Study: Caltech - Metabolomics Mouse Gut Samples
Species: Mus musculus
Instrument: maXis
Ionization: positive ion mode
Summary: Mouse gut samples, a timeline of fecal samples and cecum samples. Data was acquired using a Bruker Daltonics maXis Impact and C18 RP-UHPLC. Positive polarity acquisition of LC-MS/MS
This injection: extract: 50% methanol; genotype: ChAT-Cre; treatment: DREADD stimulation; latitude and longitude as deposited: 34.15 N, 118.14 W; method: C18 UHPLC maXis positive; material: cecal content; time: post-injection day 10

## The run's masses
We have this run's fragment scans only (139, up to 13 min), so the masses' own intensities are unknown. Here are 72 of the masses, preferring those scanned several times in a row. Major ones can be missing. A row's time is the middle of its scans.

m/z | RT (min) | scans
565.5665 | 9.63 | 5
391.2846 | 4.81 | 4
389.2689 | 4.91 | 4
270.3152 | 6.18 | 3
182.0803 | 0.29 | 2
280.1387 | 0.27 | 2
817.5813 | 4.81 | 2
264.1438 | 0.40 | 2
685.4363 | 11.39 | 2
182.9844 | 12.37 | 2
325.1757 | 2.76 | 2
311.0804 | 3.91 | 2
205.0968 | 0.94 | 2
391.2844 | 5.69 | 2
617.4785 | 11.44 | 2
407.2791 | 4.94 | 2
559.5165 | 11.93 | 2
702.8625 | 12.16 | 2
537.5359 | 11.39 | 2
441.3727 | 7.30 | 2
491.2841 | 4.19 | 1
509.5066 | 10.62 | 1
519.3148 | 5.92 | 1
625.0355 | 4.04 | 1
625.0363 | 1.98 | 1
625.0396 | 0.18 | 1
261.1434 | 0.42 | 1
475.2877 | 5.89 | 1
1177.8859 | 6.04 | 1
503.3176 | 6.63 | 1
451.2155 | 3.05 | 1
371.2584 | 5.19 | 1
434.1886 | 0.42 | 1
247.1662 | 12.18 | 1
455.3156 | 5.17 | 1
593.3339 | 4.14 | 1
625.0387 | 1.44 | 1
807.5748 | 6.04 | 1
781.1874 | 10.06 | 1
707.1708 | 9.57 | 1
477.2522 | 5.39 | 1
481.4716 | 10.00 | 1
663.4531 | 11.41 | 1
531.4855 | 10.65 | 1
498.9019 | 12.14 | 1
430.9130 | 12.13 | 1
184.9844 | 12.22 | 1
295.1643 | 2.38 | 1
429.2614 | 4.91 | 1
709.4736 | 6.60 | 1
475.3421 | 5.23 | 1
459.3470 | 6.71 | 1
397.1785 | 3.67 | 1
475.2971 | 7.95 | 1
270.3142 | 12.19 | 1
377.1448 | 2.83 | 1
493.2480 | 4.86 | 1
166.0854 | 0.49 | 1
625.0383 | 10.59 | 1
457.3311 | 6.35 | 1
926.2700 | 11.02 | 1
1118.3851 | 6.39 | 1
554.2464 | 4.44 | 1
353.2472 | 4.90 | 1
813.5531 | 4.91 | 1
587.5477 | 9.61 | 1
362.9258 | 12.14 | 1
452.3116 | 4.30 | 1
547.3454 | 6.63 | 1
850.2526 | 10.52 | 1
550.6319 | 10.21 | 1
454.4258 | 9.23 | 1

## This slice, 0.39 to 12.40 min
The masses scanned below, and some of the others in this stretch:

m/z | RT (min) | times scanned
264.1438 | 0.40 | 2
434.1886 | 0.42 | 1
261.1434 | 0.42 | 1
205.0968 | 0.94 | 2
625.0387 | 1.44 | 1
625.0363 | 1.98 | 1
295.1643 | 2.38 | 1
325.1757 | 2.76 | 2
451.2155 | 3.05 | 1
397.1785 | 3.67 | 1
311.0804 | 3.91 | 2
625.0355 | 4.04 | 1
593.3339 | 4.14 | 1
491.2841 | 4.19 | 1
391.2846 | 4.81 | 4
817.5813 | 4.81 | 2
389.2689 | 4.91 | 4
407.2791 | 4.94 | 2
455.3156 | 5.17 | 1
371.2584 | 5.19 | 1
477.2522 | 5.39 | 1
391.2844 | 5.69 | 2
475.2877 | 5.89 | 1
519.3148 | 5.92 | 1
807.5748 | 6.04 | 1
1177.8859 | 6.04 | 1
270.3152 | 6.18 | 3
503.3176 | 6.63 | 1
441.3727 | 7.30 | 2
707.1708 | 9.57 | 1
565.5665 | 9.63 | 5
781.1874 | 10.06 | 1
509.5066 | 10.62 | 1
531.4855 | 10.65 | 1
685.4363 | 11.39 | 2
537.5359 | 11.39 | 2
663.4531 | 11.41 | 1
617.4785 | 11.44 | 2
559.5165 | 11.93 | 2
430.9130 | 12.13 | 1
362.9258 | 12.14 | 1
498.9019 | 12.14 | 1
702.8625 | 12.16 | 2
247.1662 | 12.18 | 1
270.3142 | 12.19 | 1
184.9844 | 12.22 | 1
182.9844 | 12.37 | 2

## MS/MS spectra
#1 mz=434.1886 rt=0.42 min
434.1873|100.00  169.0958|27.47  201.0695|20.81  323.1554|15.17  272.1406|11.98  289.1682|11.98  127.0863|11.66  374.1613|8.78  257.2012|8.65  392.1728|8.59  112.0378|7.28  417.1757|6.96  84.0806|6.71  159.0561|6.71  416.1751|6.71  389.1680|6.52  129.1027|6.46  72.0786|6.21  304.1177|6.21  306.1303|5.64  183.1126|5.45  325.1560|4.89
Tentative composition C17H32N5O4S2+.
Peak formulas, by exact mass:
434.1873: C17H32N5O4S2+ precursor
416.1751: C17H30N5O3S2+ (H2O lost)
325.1560: C16H25N2O3S+
323.1554: C12H27N4O2S2+
304.1177: C11H20N4O4S+•
289.1682: C12H25N4O2S+
272.1406: C12H22N3O2S+
183.1126: C9H15N2O2+
169.0958: C8H13N2O2+
127.0863: C6H11N2O+
112.0378: C5H6NO2+
84.0806: C5H10N+

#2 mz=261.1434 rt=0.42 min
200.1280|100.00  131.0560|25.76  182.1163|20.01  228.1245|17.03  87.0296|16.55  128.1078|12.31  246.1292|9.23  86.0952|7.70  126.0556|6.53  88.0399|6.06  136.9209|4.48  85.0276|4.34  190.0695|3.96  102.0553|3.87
Ranked ion formulas (unconfirmed): C11H21N2O5+ 0.12. By mass alone: 86.0952 C5H12N+.

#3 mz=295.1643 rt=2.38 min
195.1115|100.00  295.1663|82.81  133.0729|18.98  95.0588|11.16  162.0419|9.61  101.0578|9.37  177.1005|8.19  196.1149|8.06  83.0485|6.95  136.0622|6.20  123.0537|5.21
Ranked ion formulas (unconfirmed): C15H23N2O4+ 0.48.

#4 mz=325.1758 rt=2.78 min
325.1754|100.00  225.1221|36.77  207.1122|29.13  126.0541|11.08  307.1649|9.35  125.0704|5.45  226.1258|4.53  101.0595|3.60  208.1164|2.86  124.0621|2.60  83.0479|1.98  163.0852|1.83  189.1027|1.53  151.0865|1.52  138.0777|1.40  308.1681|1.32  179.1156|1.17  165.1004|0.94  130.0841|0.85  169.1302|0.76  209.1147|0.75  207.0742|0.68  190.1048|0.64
Tentative composition C16H25N2O5+. This spectrum alone may not be enough to confirm it.
Peak formulas, by exact mass:
325.1754: C16H25N2O5+ precursor
307.1649: C16H23N2O4+ (H2O lost)
225.1221: C11H17N2O3+
207.1122: C11H15N2O2+
163.0852: C9H11N2O+
151.0865: C8H11N2O+
126.0541: C6H8NO2+
125.0704: C6H9N2O+
101.0595: C5H9O2+
83.0479: C5H7O+

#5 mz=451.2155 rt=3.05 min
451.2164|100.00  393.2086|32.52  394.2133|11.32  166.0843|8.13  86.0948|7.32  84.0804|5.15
Tentative composition C25H31N4O2S+.
Peak formulas, by exact mass:
451.2164: C25H31N4O2S+ precursor
393.2086: C23H29N4S+ (C2H2O2 lost)
84.0804: C5H10N+
Ranked candidates for C25H30N4O2S [M+H]+:
CN(C)CCCn1c2c(c(SCC(=O)Nc3cccc4ccccc34)nc1=O)CCCC2, p=23%
none of these, p=77%

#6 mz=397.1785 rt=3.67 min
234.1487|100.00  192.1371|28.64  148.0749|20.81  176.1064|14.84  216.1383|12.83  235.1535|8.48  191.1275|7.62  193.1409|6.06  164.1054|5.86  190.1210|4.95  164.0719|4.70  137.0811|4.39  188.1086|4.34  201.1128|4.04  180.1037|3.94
Tentative composition C19H29N2O5S+.
Peak formulas, by exact mass:
234.1487: C14H20NO2+
216.1383: C14H18NO+
192.1371: C12H18NO+
191.1275: C9H19O4+
190.1210: C12H16NO+
188.1086: C9H18NOS+
176.1064: C11H14NO+
164.1054: C10H14NO+
148.0749: C9H10NO+

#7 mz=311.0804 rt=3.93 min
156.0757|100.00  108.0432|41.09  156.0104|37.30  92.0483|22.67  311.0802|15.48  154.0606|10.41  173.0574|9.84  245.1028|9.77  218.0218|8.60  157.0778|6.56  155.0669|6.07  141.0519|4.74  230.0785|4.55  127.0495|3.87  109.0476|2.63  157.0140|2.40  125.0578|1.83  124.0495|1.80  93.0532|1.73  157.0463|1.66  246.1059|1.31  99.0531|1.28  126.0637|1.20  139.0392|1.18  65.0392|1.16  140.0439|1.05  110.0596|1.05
Likely Sulfadimethoxine, COc1cc(NS(=O)(=O)c2ccc(N)cc2)nc(OC)n1 (C12H14N4O4S, [M+H]+).
Peak formulas, by exact mass:
311.0802: C12H15N4O4S+ precursor
245.1028: C12H13N4O2+ (H2O2S lost)
218.0218: C6H8N3O4S+ (piece *S(=O)(=O)Nc1cc(OC)nc(OC)n1)
156.0757: C6H10N3O2+ (piece *Nc1cc(OC)nc(OC)n1)
156.0104: C6H6NO2S+ (piece *S(=O)(=O)c1ccc(N)cc1)
154.0606: C6H8N3O2+ (piece *Nc1cc(OC)nc(OC)n1)
108.0432: C6H6NO+
92.0483: C6H6N+ (piece *c1ccc(N)cc1)
Ranked candidates for C12H14N4O4S [M+H]+:
Sulfadimethoxine, COc1cc(NS(=O)(=O)c2ccc(N)cc2)nc(OC)n1, p=79%
sulphamoprine, COc1cc(OC)nc(NS(=O)(=O)c2ccc(N)cc2)n1, p=9%
Sulfadoxine, COc1ncnc(NS(=O)(=O)c2ccc(N)cc2)c1OC, p=5%
none of these, p=7%

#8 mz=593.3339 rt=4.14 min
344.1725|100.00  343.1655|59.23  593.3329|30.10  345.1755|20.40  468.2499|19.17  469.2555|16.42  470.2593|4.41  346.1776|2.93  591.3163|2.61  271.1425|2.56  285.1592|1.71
C33H45N4O6+; most likely C33H44N4O6 as [M+H]+. No structure assigned.
Peak formulas, by exact mass:
593.3329: C33H45N4O6+ precursor
469.2555: C28H37O6+
468.2499: C31H34NO3+
344.1725: C22H22N3O+
Ranked candidates for C33H44N4O6 [M+H]+:
CCC1=C(C)C(Cc2[nH]c(C=C3N=C(CC4NC(=O)C(C)C4CC)C(C)=C3CCC(=O)O)c(CCC(=O)O)c2C)NC1=O (in silico), p=16%
none of these, p=84%

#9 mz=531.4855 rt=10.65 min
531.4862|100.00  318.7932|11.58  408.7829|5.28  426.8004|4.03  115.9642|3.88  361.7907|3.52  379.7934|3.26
Composition C32H64N2NaO2+; not identified further. This ion alone may not settle the call.

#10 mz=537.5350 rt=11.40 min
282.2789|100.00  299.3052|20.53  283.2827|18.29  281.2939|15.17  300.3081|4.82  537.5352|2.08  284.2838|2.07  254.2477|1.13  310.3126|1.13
Tentatively N-[2-(hexadecanoylamino)ethyl]hexadecanamide, CCCCCCCCCCCCCCCC(=O)NCCNC(=O)CCCCCCCCCCCCCCC or a related isomer (C34H68N2O2, [M+H]+). Likely class: Fatty Acyls.
Peak formulas, by exact mass:
537.5352: C34H69N2O2+ precursor
299.3052: C18H39N2O+
282.2789: C18H36NO+
281.2939: C18H37N2+

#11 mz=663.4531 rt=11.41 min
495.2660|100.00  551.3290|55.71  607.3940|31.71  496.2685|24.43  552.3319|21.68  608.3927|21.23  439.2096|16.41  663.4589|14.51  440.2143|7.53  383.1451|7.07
Tentative composition C42H64O4P+. This spectrum alone may not be enough to confirm it.

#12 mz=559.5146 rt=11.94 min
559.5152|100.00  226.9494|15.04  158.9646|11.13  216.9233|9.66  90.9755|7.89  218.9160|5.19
Reads as inorganic or metal-containing ion.

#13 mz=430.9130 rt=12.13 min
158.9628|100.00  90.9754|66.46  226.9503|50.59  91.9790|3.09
Reads as salt cluster ion.

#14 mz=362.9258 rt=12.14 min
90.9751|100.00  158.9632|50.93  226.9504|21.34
Reads as salt cluster ion.

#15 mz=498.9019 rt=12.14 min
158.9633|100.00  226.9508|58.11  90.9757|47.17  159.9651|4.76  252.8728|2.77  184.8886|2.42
Reads as salt cluster ion.

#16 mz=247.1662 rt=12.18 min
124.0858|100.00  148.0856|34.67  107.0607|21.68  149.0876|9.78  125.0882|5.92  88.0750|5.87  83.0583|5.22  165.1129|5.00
Tentative composition C12H19N6+.
Peak formulas, by exact mass:
165.1129: C8H13N4+ (C4H6N2 lost)
148.0856: C8H10N3+ (C4H9N3 lost)
124.0858: C6H10N3+
107.0607: C6H7N2+

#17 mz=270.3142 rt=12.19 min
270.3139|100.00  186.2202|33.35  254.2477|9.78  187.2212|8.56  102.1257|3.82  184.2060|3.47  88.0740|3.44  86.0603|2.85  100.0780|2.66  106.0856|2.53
Composition C18H40N+; not identified further. A better scan would help confirm this.
Peak formulas, by exact mass:
270.3139: C18H40N+ precursor
186.2202: C12H28N+ (C6H12 lost)
184.2060: C12H26N+ (C6H14 lost)

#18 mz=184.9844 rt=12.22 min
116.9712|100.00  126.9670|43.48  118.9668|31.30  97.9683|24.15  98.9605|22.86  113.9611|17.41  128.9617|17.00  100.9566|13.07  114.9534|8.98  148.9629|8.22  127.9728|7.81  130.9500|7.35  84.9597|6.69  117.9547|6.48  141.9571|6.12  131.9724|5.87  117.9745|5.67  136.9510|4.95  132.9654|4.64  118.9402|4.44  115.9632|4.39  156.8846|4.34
Reads as inorganic or metal-containing ion.

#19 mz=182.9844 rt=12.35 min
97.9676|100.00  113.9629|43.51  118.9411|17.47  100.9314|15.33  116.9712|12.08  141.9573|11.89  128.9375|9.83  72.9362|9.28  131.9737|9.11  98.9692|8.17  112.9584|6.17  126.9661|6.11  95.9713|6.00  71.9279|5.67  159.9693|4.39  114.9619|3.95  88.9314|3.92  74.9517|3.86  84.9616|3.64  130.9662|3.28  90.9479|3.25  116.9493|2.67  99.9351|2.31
Reads as inorganic or metal-containing ion.

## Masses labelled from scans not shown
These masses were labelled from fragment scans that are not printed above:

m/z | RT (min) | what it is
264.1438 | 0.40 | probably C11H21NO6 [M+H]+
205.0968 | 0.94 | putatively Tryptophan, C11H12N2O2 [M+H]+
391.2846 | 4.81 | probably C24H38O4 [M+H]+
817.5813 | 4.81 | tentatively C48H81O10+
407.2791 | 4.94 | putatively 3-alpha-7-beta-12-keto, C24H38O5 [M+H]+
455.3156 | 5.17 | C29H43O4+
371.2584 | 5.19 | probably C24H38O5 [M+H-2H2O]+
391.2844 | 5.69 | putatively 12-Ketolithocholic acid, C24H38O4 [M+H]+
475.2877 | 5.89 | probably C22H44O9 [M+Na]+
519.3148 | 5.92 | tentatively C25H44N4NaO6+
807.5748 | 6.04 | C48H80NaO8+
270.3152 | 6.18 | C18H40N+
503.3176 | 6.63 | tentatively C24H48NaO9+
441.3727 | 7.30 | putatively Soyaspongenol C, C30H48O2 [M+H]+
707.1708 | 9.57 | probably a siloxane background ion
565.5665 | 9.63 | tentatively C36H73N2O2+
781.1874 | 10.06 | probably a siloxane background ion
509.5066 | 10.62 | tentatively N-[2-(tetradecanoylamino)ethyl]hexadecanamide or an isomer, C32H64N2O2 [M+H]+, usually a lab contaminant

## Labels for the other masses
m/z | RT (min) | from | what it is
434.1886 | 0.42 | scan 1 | tentatively C17H32N5O4S2+
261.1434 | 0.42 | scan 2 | unassigned
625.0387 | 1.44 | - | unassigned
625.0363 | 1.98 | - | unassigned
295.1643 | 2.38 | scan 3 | unassigned
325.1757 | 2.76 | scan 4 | tentatively C16H25N2O5+
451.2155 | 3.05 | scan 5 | tentatively C25H31N4O2S+
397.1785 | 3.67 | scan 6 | tentatively C19H29N2O5S+
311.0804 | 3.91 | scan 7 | likely Sulfadimethoxine, C12H14N4O4S [M+H]+, often an added standard
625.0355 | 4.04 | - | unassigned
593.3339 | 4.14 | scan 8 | probably C33H44N4O6 [M+H]+
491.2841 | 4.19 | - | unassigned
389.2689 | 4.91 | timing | probably [M+H-H2O]+ of the molecule that gives 407.2791 (putatively 3-alpha-7-beta-12-keto)
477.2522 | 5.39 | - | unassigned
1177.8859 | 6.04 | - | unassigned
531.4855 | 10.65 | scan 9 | probably C32H64N2NaO2+
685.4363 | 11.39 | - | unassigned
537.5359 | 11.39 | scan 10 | tentatively N-[2-(hexadecanoylamino)ethyl]hexadecanamide or an isomer, C34H68N2O2 [M+H]+, usually a lab contaminant
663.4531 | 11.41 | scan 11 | tentatively C42H64O4P+
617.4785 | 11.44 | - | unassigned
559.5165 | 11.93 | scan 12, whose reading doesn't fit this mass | unassigned
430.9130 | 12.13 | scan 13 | probably a salt cluster ion
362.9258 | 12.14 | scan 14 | probably a salt cluster ion
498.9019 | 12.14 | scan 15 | probably a salt cluster ion
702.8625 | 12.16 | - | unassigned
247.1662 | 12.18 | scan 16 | tentatively C12H19N6+
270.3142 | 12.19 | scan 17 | probably C18H40N+
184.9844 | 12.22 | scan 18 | probably an inorganic or metal-containing ion
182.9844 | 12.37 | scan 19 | probably an inorganic or metal-containing ion

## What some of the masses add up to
- At 4.94 min, 2 masses probably come from one molecule, putatively 3-alpha-7-beta-12-keto (C24H38O5): 407.2791 [M+H]+ and 389.2689 [M+H-H2O]+.